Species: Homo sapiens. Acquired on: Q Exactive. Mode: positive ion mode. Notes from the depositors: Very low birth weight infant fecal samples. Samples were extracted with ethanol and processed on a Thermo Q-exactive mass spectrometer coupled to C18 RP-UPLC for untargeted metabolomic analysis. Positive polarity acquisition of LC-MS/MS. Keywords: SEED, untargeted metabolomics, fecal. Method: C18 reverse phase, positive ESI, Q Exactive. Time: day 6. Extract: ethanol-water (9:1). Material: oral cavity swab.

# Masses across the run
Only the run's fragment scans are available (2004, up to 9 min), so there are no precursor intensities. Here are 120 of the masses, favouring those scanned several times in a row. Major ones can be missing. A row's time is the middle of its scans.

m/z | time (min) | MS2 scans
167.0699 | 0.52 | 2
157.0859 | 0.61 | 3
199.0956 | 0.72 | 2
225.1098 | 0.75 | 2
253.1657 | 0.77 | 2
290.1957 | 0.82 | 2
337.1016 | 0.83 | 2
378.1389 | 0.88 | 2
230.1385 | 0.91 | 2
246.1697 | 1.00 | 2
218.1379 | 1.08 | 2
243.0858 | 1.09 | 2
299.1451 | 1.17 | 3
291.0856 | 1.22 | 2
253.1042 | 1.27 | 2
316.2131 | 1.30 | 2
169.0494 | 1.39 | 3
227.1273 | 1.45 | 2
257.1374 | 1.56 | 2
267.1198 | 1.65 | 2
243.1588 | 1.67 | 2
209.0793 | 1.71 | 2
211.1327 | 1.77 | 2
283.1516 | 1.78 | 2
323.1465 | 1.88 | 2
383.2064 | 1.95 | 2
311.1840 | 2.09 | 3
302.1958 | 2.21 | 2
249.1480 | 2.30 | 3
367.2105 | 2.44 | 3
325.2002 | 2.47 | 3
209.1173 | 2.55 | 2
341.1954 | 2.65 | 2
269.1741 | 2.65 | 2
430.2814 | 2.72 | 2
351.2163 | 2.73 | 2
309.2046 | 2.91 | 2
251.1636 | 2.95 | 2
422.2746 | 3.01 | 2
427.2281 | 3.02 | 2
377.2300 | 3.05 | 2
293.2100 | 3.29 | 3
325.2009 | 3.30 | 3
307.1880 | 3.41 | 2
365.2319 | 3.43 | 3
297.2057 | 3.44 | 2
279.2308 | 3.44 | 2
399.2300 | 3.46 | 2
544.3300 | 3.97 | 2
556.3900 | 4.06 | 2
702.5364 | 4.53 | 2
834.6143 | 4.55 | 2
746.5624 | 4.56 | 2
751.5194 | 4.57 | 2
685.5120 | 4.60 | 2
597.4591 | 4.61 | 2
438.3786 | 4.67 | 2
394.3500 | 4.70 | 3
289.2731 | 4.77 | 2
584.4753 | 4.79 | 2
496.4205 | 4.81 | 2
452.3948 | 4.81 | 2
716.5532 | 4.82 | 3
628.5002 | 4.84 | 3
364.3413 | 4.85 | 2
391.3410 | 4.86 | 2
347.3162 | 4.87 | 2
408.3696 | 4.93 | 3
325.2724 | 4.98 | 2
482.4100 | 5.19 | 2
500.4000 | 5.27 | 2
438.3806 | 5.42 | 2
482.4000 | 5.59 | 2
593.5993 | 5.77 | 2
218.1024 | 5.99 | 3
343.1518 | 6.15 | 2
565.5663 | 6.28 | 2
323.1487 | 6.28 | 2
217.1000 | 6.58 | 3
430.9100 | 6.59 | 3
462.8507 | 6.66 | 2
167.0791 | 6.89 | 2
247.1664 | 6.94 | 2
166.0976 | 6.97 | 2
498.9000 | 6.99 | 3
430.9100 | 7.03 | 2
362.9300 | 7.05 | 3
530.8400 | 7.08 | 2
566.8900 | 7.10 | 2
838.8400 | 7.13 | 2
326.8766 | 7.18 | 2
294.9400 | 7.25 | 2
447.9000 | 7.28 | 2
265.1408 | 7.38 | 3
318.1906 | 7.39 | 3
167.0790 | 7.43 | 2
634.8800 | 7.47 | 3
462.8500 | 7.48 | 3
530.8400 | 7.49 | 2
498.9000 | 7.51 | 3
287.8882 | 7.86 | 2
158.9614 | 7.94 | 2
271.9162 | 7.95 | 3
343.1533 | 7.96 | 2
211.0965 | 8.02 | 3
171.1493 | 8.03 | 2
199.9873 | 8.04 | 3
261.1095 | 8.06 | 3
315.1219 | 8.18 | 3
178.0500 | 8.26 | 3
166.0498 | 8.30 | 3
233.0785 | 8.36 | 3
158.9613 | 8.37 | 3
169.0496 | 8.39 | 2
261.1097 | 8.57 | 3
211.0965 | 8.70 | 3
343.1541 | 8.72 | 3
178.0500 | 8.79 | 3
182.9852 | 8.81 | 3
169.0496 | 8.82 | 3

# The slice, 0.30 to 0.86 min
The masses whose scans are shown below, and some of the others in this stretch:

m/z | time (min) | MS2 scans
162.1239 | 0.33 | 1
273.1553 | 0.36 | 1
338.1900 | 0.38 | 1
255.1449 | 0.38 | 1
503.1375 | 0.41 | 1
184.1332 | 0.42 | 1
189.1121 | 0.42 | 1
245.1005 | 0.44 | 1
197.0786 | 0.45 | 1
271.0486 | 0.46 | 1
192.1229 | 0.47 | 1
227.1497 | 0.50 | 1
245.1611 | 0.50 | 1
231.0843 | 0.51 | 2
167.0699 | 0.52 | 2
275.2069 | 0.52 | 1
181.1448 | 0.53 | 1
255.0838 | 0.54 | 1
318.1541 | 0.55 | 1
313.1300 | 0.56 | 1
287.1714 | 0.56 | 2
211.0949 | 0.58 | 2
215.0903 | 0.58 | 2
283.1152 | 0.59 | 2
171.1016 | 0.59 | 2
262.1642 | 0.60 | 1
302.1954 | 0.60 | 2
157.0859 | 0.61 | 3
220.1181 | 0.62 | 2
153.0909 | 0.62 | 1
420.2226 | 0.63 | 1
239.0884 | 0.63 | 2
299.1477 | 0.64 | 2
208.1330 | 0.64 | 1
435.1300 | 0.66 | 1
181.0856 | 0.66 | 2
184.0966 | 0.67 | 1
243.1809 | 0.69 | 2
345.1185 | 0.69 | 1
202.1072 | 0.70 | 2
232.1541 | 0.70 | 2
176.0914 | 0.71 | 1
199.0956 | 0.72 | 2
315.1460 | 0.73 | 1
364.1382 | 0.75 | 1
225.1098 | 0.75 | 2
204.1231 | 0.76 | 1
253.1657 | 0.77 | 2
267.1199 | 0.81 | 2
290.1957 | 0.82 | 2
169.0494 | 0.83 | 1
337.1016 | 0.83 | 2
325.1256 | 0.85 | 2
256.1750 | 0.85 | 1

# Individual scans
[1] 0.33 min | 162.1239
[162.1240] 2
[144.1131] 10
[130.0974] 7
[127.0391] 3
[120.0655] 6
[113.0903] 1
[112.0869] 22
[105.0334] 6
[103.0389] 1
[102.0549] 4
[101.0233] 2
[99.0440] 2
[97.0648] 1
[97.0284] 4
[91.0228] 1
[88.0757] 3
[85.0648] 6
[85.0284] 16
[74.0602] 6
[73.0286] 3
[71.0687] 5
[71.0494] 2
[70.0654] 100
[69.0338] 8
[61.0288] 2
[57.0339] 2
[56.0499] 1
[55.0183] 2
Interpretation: Ion C6H16N3O2+, likely [M+H]+ of C6H15N3O2; structure open.
Fragment ions: 162.1240: C6H16N3O2+ precursor; 144.1131: C6H14N3O+; 130.0974: C5H12N3O+; 112.0869: C5H10N3+; 85.0648: C5H9O+; 85.0284: C4H5O2+; 74.0602: C3H8NO+; 70.0654: C4H8N+; 69.0338: C4H5O+

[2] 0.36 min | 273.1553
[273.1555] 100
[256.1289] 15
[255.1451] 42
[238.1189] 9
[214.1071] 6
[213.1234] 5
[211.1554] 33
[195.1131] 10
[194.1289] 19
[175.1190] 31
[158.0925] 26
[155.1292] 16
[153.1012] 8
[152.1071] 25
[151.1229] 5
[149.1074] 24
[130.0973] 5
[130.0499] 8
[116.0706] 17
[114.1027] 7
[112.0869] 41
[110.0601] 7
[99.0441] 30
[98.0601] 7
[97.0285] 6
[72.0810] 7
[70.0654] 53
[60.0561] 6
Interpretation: Ion C11H21N4O4+, likely [M+H]+ of C11H20N4O4; structure open.
Fragment ions: 273.1555: C11H21N4O4+ precursor; 256.1289: C11H18N3O4+; 255.1451: C11H19N4O3+; 238.1189: C11H16N3O3+; 214.1071: C10H16NO4+; 213.1234: C10H17N2O3+; 211.1554: C10H19N4O+; 195.1131: C10H15N2O2+; 194.1289: C10H16N3O+; 175.1190: C6H15N4O2+; 158.0925: C6H12N3O2+; 155.1292: C7H15N4+; 153.1012: C8H13N2O+; 152.1071: C9H14NO+; 151.1229: C9H15N2+; 149.1074: C9H13N2+; 130.0973: C5H12N3O+; 130.0499: C5H8NO3+; 116.0706: C5H10NO2+; 114.1027: C5H12N3+; 112.0869: C5H10N3+; 110.0601: C6H8NO+; 99.0441: C5H7O2+; 98.0601: C5H8NO+; 97.0285: C5H5O2+; 72.0810: C4H10N+; 70.0654: C4H8N+
Candidates for C11H20N4O4 [M+H]+, with the chance of each: CC(=O)CCC(=O)NC(CCCNC(=N)N)C(=O)O (in silico): 0.12; none of these: 0.88

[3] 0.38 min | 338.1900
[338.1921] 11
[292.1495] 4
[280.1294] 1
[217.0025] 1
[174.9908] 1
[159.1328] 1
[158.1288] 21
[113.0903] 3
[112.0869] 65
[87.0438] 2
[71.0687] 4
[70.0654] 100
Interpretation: Fragments with one fitting formula: 70.0654 C4H8N+. Ranked ion formulas (unconfirmed): C17H28N3O2S+ 0.14. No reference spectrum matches.

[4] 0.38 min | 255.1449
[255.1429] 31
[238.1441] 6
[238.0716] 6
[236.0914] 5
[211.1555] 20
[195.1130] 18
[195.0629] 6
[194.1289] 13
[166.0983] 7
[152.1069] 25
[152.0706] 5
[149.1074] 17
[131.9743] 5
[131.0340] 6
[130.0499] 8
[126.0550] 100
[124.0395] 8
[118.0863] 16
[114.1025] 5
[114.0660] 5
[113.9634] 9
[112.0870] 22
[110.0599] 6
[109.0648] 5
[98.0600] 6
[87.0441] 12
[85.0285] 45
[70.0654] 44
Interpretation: Comes out with scan 2, and together they fit one molecule, C11H20N4O4, as [M+H]+ there and [M+H-H2O]+ here. That would make the ion C11H19N4O3+.
Fragment ions: 255.1429: C11H19N4O3+ precursor; 211.1555: C10H19N4O+; 195.1130: C10H15N2O2+; 194.1289: C10H16N3O+; 166.0983: C8H12N3O+; 152.1069: C9H14NO+; 152.0706: C8H10NO2+; 149.1074: C9H13N2+; 130.0499: C5H8NO3+; 126.0550: C6H8NO2+; 124.0395: C6H6NO2+; 118.0863: C5H12NO2+; 114.1025: C5H12N3+; 114.0660: C4H8N3O+; 112.0870: C5H10N3+; 110.0599: C6H8NO+; 109.0648: C7H9O+; 98.0600: C5H8NO+; 87.0441: C4H7O2+; 85.0285: C4H5O2+; 70.0654: C4H8N+
Candidates for C11H18N4O3 [M+H]+, with the chance of each: Imuracetam, O=C(NCN1CCCC1=O)NCN1CCCC1=O: 0.15; none of these: 0.85

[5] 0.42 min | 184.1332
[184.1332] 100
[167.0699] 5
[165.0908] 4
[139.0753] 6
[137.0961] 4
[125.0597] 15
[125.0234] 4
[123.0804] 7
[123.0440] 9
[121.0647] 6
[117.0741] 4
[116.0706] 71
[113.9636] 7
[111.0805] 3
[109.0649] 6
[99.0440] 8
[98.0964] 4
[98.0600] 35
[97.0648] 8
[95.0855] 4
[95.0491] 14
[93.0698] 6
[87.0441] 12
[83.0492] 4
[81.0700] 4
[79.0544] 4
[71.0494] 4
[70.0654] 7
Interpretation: Ion C10H18NO2+, likely [M+H]+ of C10H17NO2; structure open.
Fragment ions: 184.1332: C10H18NO2+ precursor; 139.0753: C8H11O2+; 137.0961: C9H13O+; 125.0597: C7H9O2+; 121.0647: C8H9O+; 116.0706: C5H10NO2+; 111.0805: C7H11O+; 109.0649: C7H9O+; 99.0440: C5H7O2+; 98.0964: C6H12N+; 98.0600: C5H8NO+; 97.0648: C6H9O+; 95.0855: C7H11+; 95.0491: C6H7O+; 93.0698: C7H9+; 87.0441: C4H7O2+; 83.0492: C5H7O+; 81.0700: C6H9+; 79.0544: C6H7+; 71.0494: C4H7O+; 70.0654: C4H8N+

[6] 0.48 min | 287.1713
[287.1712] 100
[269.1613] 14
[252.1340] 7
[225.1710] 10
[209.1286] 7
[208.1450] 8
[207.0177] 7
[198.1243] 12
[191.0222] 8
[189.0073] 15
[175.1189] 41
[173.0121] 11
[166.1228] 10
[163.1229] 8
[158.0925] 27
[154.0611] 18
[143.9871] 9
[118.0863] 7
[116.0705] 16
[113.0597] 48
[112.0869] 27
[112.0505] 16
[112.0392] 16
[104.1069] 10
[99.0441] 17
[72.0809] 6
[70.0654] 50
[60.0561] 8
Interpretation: Ion C12H23N4O4+, likely [M+H]+ of C12H22N4O4; structure open. Likely class: Carboxylic acids and derivatives.
Fragment ions: 287.1712: C12H23N4O4+ precursor; 269.1613: C12H21N4O3+; 252.1340: C12H18N3O3+; 225.1710: C11H21N4O+; 209.1286: C11H17N2O2+; 208.1450: C11H18N3O+; 198.1243: C9H16N3O2+; 175.1189: C6H15N4O2+; 166.1228: C10H16NO+; 163.1229: C10H15N2+; 158.0925: C6H12N3O2+; 154.0611: C6H8N3O2+; 118.0863: C5H12NO2+; 116.0705: C5H10NO2+; 113.0597: C6H9O2+; 112.0869: C5H10N3+; 112.0505: C4H6N3O+; 112.0392: C5H6NO2+; 104.1069: C5H14NO+; 99.0441: C5H7O2+; 72.0809: C4H10N+; 70.0654: C4H8N+
Candidates for C12H22N4O4 [M+H]+, with the chance of each: CC(=O)CCCC(=O)NC(CCCNC(=N)N)C(=O)O (in silico): 0.13; CCC(=O)CCC(=O)NC(CCCNC(=N)N)C(=O)O (in silico): 0.03; none of these: 0.84

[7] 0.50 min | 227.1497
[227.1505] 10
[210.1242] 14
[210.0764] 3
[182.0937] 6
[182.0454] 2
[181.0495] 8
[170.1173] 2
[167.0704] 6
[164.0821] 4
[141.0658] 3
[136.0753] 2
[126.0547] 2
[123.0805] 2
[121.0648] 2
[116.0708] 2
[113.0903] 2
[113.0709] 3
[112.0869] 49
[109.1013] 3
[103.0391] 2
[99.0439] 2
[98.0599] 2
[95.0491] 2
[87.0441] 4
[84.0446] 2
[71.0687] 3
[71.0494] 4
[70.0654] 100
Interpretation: Tentative composition C10H19N4O2+.
Fragment ions: 227.1505: C10H19N4O2+ precursor; 210.1242: C10H16N3O2+; 112.0869: C5H10N3+; 70.0654: C4H8N+

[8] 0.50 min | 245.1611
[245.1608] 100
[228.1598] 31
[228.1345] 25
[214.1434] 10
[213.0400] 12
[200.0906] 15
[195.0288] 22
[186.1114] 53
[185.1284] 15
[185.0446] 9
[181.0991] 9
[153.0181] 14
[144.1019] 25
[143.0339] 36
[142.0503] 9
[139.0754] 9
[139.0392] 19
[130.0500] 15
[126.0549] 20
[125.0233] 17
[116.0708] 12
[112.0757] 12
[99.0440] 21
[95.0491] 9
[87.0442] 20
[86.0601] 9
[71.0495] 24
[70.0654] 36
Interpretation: Ion C10H21N4O3+, likely [M+H]+ of C10H20N4O3; structure open.
Fragment ions: 245.1608: C10H21N4O3+ precursor; 228.1345: C10H18N3O3+; 185.1284: C9H17N2O2+; 144.1019: C7H14NO2+; 142.0503: C6H8NO3+; 139.0754: C8H11O2+; 130.0500: C5H8NO3+; 126.0549: C6H8NO2+; 125.0233: C6H5O3+; 116.0708: C5H10NO2+; 112.0757: C6H10NO+; 99.0440: C5H7O2+; 95.0491: C6H7O+; 87.0442: C4H7O2+; 86.0601: C4H8NO+; 71.0495: C4H7O+; 70.0654: C4H8N+
Candidates for C10H20N4O3 [M+H]+, with the chance of each: CCOC(=O)C(CCCN=C(N)N)NC(C)=O: 0.12; none of these: 0.88

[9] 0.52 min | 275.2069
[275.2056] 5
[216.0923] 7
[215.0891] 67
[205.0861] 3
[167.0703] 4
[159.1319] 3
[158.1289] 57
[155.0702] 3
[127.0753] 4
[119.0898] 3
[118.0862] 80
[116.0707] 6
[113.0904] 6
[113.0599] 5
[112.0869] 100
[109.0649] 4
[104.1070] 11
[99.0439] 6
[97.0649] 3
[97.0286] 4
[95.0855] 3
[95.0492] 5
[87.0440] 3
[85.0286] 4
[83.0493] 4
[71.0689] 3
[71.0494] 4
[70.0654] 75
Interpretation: Fragments with one fitting formula: 118.0862 C5H12NO2+, 116.0707 C5H10NO2+, 104.1070 C5H14NO+, 70.0654 C4H8N+. Ranked ion formulas (unconfirmed): C12H27N4O3+ 0.24. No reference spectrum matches.

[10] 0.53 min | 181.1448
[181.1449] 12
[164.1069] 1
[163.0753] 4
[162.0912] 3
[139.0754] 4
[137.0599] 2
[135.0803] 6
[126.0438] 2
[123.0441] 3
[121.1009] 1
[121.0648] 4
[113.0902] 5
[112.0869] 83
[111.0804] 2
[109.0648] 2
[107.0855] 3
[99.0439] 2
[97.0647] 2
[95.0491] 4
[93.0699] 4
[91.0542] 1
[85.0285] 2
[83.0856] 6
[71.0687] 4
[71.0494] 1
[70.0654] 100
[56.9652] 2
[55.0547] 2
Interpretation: Ion formula C9H17N4+; adduct and structure open. This ion alone may not settle the call.
Fragment ions: 181.1449: C9H17N4+ precursor; 112.0869: C5H10N3+; 83.0856: C6H11+; 70.0654: C4H8N+

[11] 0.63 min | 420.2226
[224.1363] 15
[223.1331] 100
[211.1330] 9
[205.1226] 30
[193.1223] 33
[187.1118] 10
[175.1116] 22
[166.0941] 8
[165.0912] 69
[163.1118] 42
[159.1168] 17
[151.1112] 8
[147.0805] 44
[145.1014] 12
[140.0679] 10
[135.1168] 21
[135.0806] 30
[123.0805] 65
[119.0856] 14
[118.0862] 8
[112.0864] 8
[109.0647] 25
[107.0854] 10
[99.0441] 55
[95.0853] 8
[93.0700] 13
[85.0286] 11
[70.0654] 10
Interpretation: Ion C19H34NO9+, likely [M+NH4]+ of C19H30O9; structure open.
Fragment ions: 223.1331: C13H19O3+; 211.1330: C12H19O3+; 205.1226: C13H17O2+; 193.1223: C12H17O2+; 187.1118: C13H15O+; 175.1116: C12H15O+; 165.0912: C10H13O2+; 163.1118: C11H15O+; 159.1168: C12H15+; 151.1112: C10H15O+; 147.0805: C10H11O+; 145.1014: C11H13+; 135.1168: C10H15+; 119.0856: C9H11+; 109.0647: C7H9O+; 107.0854: C8H11+; 99.0441: C5H7O2+; 95.0853: C7H11+; 93.0700: C7H9+; 85.0286: C4H5O2+

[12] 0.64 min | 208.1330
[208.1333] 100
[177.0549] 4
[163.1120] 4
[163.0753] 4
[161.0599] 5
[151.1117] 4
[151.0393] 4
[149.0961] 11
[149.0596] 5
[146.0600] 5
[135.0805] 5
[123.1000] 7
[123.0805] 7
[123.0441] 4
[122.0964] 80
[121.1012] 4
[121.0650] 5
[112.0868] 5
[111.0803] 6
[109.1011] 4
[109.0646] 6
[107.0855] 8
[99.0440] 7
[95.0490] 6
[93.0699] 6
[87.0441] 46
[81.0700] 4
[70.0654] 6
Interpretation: Ion formula C12H18NO2+; adduct and structure open.
Fragment ions: 208.1333: C12H18NO2+ precursor; 163.1120: C11H15O+; 163.0753: C10H11O2+; 151.1117: C10H15O+; 149.0961: C10H13O+; 149.0596: C9H9O2+; 146.0600: C9H8NO+; 123.0441: C7H7O2+; 122.0964: C8H12N+; 121.0650: C8H9O+; 111.0803: C7H11O+; 109.1011: C8H13+; 109.0646: C7H9O+; 107.0855: C8H11+; 99.0440: C5H7O2+; 95.0490: C6H7O+; 93.0699: C7H9+; 87.0441: C4H7O2+; 81.0700: C6H9+; 70.0654: C4H8N+

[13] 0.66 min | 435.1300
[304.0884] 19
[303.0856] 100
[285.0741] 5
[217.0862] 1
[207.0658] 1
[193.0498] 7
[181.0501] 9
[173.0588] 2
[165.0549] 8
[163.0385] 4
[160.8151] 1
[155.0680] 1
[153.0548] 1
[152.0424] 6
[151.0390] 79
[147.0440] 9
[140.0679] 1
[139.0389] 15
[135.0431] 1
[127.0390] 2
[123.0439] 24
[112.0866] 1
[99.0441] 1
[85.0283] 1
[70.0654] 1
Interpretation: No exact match. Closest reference: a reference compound, OCC1OC(Oc2cc(O)c3c(c2)OC(c2ccc(O)c(O)c2)C(O)C3)C(O)C1O ([M+H]+ 423.1286), shifted by +12.0000 (+C). Formula C21H22O10, [M+H]+. The formula is firmer than the structure.
Fragment ions: 303.0856: C16H15O6+; 207.0658: C11H11O4+; 193.0498: C10H9O4+; 181.0501: C9H9O4+; 173.0588: C11H9O2+; 165.0549: C9H9O3+; 163.0385: C9H7O3+; 153.0548: C8H9O3+; 151.0390: C8H7O3+; 147.0440: C9H7O2+; 139.0389: C7H7O3+; 135.0431: C8H7O2+; 127.0390: C6H7O3+; 123.0439: C7H7O2+

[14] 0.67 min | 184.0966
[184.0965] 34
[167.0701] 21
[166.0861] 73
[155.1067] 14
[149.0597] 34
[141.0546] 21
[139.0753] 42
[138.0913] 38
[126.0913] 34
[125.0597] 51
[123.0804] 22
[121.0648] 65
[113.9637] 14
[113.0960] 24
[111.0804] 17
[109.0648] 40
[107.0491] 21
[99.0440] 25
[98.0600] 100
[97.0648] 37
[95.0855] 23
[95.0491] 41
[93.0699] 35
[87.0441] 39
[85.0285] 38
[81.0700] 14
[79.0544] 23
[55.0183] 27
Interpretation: Ion formula C9H14NO3+; adduct and structure open.
Fragment ions: 184.0965: C9H14NO3+ precursor; 167.0701: C9H11O3+; 166.0861: C9H12NO2+; 149.0597: C9H9O2+; 141.0546: C7H9O3+; 139.0753: C8H11O2+; 138.0913: C8H12NO+; 126.0913: C7H12NO+; 125.0597: C7H9O2+; 121.0648: C8H9O+; 113.0960: C7H13O+; 111.0804: C7H11O+; 109.0648: C7H9O+; 107.0491: C7H7O+; 99.0440: C5H7O2+; 98.0600: C5H8NO+; 97.0648: C6H9O+; 95.0855: C7H11+; 95.0491: C6H7O+; 93.0699: C7H9+; 87.0441: C4H7O2+; 85.0285: C4H5O2+; 81.0700: C6H9+; 79.0544: C6H7+; 55.0183: C3H3O+

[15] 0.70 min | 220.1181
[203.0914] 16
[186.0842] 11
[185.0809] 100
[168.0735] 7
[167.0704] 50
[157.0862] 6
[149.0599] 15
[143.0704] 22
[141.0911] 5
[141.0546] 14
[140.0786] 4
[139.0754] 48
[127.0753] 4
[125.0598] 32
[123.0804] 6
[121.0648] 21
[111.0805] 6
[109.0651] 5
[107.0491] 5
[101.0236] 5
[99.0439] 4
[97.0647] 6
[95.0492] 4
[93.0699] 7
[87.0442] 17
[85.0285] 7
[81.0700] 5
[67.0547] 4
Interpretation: Ion C9H18NO5+, likely [M+NH4]+ of C9H14O5; structure open.
Fragment ions: 203.0914: C9H15O5+; 185.0809: C9H13O4+; 167.0704: C9H11O3+; 157.0862: C8H13O3+; 149.0599: C9H9O2+; 143.0704: C7H11O3+; 141.0911: C8H13O2+; 141.0546: C7H9O3+; 139.0754: C8H11O2+; 125.0598: C7H9O2+; 121.0648: C8H9O+; 111.0805: C7H11O+; 109.0651: C7H9O+; 107.0491: C7H7O+; 101.0236: C4H5O3+; 97.0647: C6H9O+; 95.0492: C6H7O+; 93.0699: C7H9+; 87.0442: C4H7O2+; 85.0285: C4H5O2+; 81.0700: C6H9+; 67.0547: C5H7+
Candidates for C9H14O5 [M+NH4]+, with the chance of each: 3-hydroxy-4-(6-oxooxan-2-yl)butanoic acid, O=C(O)CC(O)CC1CCCC(=O)O1: 0.04; 4-oxononanedioic acid, O=C(O)CCCCC(=O)CCC(=O)O: 0.04; O=C(O)CCC1CCC(CC(=O)O)O1 (in silico): 0.03; none of these: 0.89

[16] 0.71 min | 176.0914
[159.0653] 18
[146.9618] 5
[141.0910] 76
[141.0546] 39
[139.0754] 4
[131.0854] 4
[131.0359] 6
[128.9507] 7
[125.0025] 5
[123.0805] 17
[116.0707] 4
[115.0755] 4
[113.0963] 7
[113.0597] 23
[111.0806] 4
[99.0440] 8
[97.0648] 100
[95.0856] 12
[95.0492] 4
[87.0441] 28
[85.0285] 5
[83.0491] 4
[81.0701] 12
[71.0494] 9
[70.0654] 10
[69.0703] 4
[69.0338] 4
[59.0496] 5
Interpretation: Ion formula C7H14NO4+; adduct and structure open.
Fragment ions: 159.0653: C7H11O4+; 141.0546: C7H9O3+; 113.0597: C6H9O2+; 99.0440: C5H7O2+; 97.0648: C6H9O+; 95.0492: C6H7O+; 87.0441: C4H7O2+; 85.0285: C4H5O2+; 83.0491: C5H7O+; 81.0701: C6H9+; 71.0494: C4H7O+; 69.0703: C5H9+; 69.0338: C4H5O+; 59.0496: C3H7O+

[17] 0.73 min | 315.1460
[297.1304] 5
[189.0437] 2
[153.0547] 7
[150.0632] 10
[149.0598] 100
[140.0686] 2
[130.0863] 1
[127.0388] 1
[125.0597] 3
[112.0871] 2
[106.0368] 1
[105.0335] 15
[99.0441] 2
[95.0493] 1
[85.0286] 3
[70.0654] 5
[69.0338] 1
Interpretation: Ranked ion formulas (unconfirmed): C16H19N4O3+ 0.08. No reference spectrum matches.

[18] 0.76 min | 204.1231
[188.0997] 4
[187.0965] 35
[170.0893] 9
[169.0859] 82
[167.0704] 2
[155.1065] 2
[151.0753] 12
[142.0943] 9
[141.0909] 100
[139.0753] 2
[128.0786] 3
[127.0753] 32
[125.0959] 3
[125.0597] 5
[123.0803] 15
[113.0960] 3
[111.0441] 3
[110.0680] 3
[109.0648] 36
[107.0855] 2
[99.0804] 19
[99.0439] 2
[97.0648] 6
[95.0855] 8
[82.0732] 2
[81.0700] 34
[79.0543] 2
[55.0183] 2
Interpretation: Ion C9H18NO4+, likely [M+NH4]+ of C9H14O4; structure open.
Fragment ions: 187.0965: C9H15O4+; 169.0859: C9H13O3+; 151.0753: C9H11O2+; 141.0909: C8H13O2+; 127.0753: C7H11O2+; 125.0597: C7H9O2+; 109.0648: C7H9O+; 99.0804: C6H11O+; 97.0648: C6H9O+; 95.0855: C7H11+; 81.0700: C6H9+

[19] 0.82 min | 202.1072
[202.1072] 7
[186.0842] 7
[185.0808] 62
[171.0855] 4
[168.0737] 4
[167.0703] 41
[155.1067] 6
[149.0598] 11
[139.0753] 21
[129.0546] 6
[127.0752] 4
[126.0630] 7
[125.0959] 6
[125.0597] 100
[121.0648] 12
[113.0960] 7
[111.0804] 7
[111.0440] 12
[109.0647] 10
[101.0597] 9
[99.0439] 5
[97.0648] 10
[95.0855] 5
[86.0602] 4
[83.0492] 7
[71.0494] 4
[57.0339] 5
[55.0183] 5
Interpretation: Ion formula C9H16NO4+; adduct and structure open.
Fragment ions: 202.1072: C9H16NO4+ precursor; 185.0808: C9H13O4+; 167.0703: C9H11O3+; 149.0598: C9H9O2+; 139.0753: C8H11O2+; 129.0546: C6H9O3+; 125.0597: C7H9O2+; 121.0648: C8H9O+; 113.0960: C7H13O+; 111.0804: C7H11O+; 111.0440: C6H7O2+; 109.0647: C7H9O+; 101.0597: C5H9O2+; 99.0439: C5H7O2+; 97.0648: C6H9O+; 95.0855: C7H11+; 83.0492: C5H7O+; 71.0494: C4H7O+; 57.0339: C3H5O+; 55.0183: C3H3O+

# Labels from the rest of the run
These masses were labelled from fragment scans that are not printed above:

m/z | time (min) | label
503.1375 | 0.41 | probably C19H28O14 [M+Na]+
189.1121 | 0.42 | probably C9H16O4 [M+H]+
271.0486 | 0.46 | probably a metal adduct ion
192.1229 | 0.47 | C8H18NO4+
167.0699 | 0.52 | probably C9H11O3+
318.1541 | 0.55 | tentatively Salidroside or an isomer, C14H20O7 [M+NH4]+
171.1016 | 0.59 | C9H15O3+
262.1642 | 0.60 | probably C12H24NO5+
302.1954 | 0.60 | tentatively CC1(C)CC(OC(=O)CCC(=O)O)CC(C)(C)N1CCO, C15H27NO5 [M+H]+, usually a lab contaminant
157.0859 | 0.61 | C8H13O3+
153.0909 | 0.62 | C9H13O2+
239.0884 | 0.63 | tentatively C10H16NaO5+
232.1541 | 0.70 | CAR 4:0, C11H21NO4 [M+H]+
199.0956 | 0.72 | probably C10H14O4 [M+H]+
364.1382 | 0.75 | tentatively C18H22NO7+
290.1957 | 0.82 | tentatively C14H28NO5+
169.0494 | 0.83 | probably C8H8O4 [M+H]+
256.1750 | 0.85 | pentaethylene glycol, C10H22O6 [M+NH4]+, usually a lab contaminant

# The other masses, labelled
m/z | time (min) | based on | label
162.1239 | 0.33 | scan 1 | probably C6H15N3O2 [M+H]+
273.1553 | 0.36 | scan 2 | probably C11H20N4O4 [M+H]+
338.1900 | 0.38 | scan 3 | unlabelled
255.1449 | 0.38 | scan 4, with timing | probably [M+H-H2O]+ of the molecule that gives 273.1553 (C11H20N4O4)
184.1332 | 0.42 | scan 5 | probably C10H17NO2 [M+H]+
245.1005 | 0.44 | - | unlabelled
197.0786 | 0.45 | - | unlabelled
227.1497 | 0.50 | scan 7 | tentatively C10H19N4O2+
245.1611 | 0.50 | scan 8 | probably C10H20N4O3 [M+H]+
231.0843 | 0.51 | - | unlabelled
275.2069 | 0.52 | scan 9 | unlabelled
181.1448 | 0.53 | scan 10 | probably C9H17N4+
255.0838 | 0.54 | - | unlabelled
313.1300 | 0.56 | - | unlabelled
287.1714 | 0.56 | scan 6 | probably C12H22N4O4 [M+H]+
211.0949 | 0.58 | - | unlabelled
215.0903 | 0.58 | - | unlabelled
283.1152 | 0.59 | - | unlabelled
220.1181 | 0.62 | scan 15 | probably C9H14O5 [M+NH4]+
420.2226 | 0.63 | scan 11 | probably C19H30O9 [M+NH4]+
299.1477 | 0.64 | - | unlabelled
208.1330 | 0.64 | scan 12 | C12H18NO2+
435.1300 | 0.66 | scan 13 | probably C21H22O10 [M+H]+
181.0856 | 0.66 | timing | probably [M+H-H2O]+ of the molecule that gives 199.0956 (C10H14O4)
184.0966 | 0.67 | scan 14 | C9H14NO3+
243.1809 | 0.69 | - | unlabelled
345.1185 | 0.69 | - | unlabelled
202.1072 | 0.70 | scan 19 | C9H16NO4+
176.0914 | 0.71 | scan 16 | C7H14NO4+
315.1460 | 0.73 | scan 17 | unlabelled
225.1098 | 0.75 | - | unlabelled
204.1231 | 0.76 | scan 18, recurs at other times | probably C9H14O4 [M+NH4]+ (perhaps background, or a peak's tail)
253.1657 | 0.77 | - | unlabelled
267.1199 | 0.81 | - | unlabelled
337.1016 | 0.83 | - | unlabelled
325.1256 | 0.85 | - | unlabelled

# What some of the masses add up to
- At 0.36 min, 2 masses probably come from one molecule, C11H20N4O4: 273.1553 [M+H]+ and 255.1449 [M+H-H2O]+.
- At 0.72 min, 2 masses probably come from one molecule, C10H14O4: 199.0956 [M+H]+ and 181.0856 [M+H-H2O]+.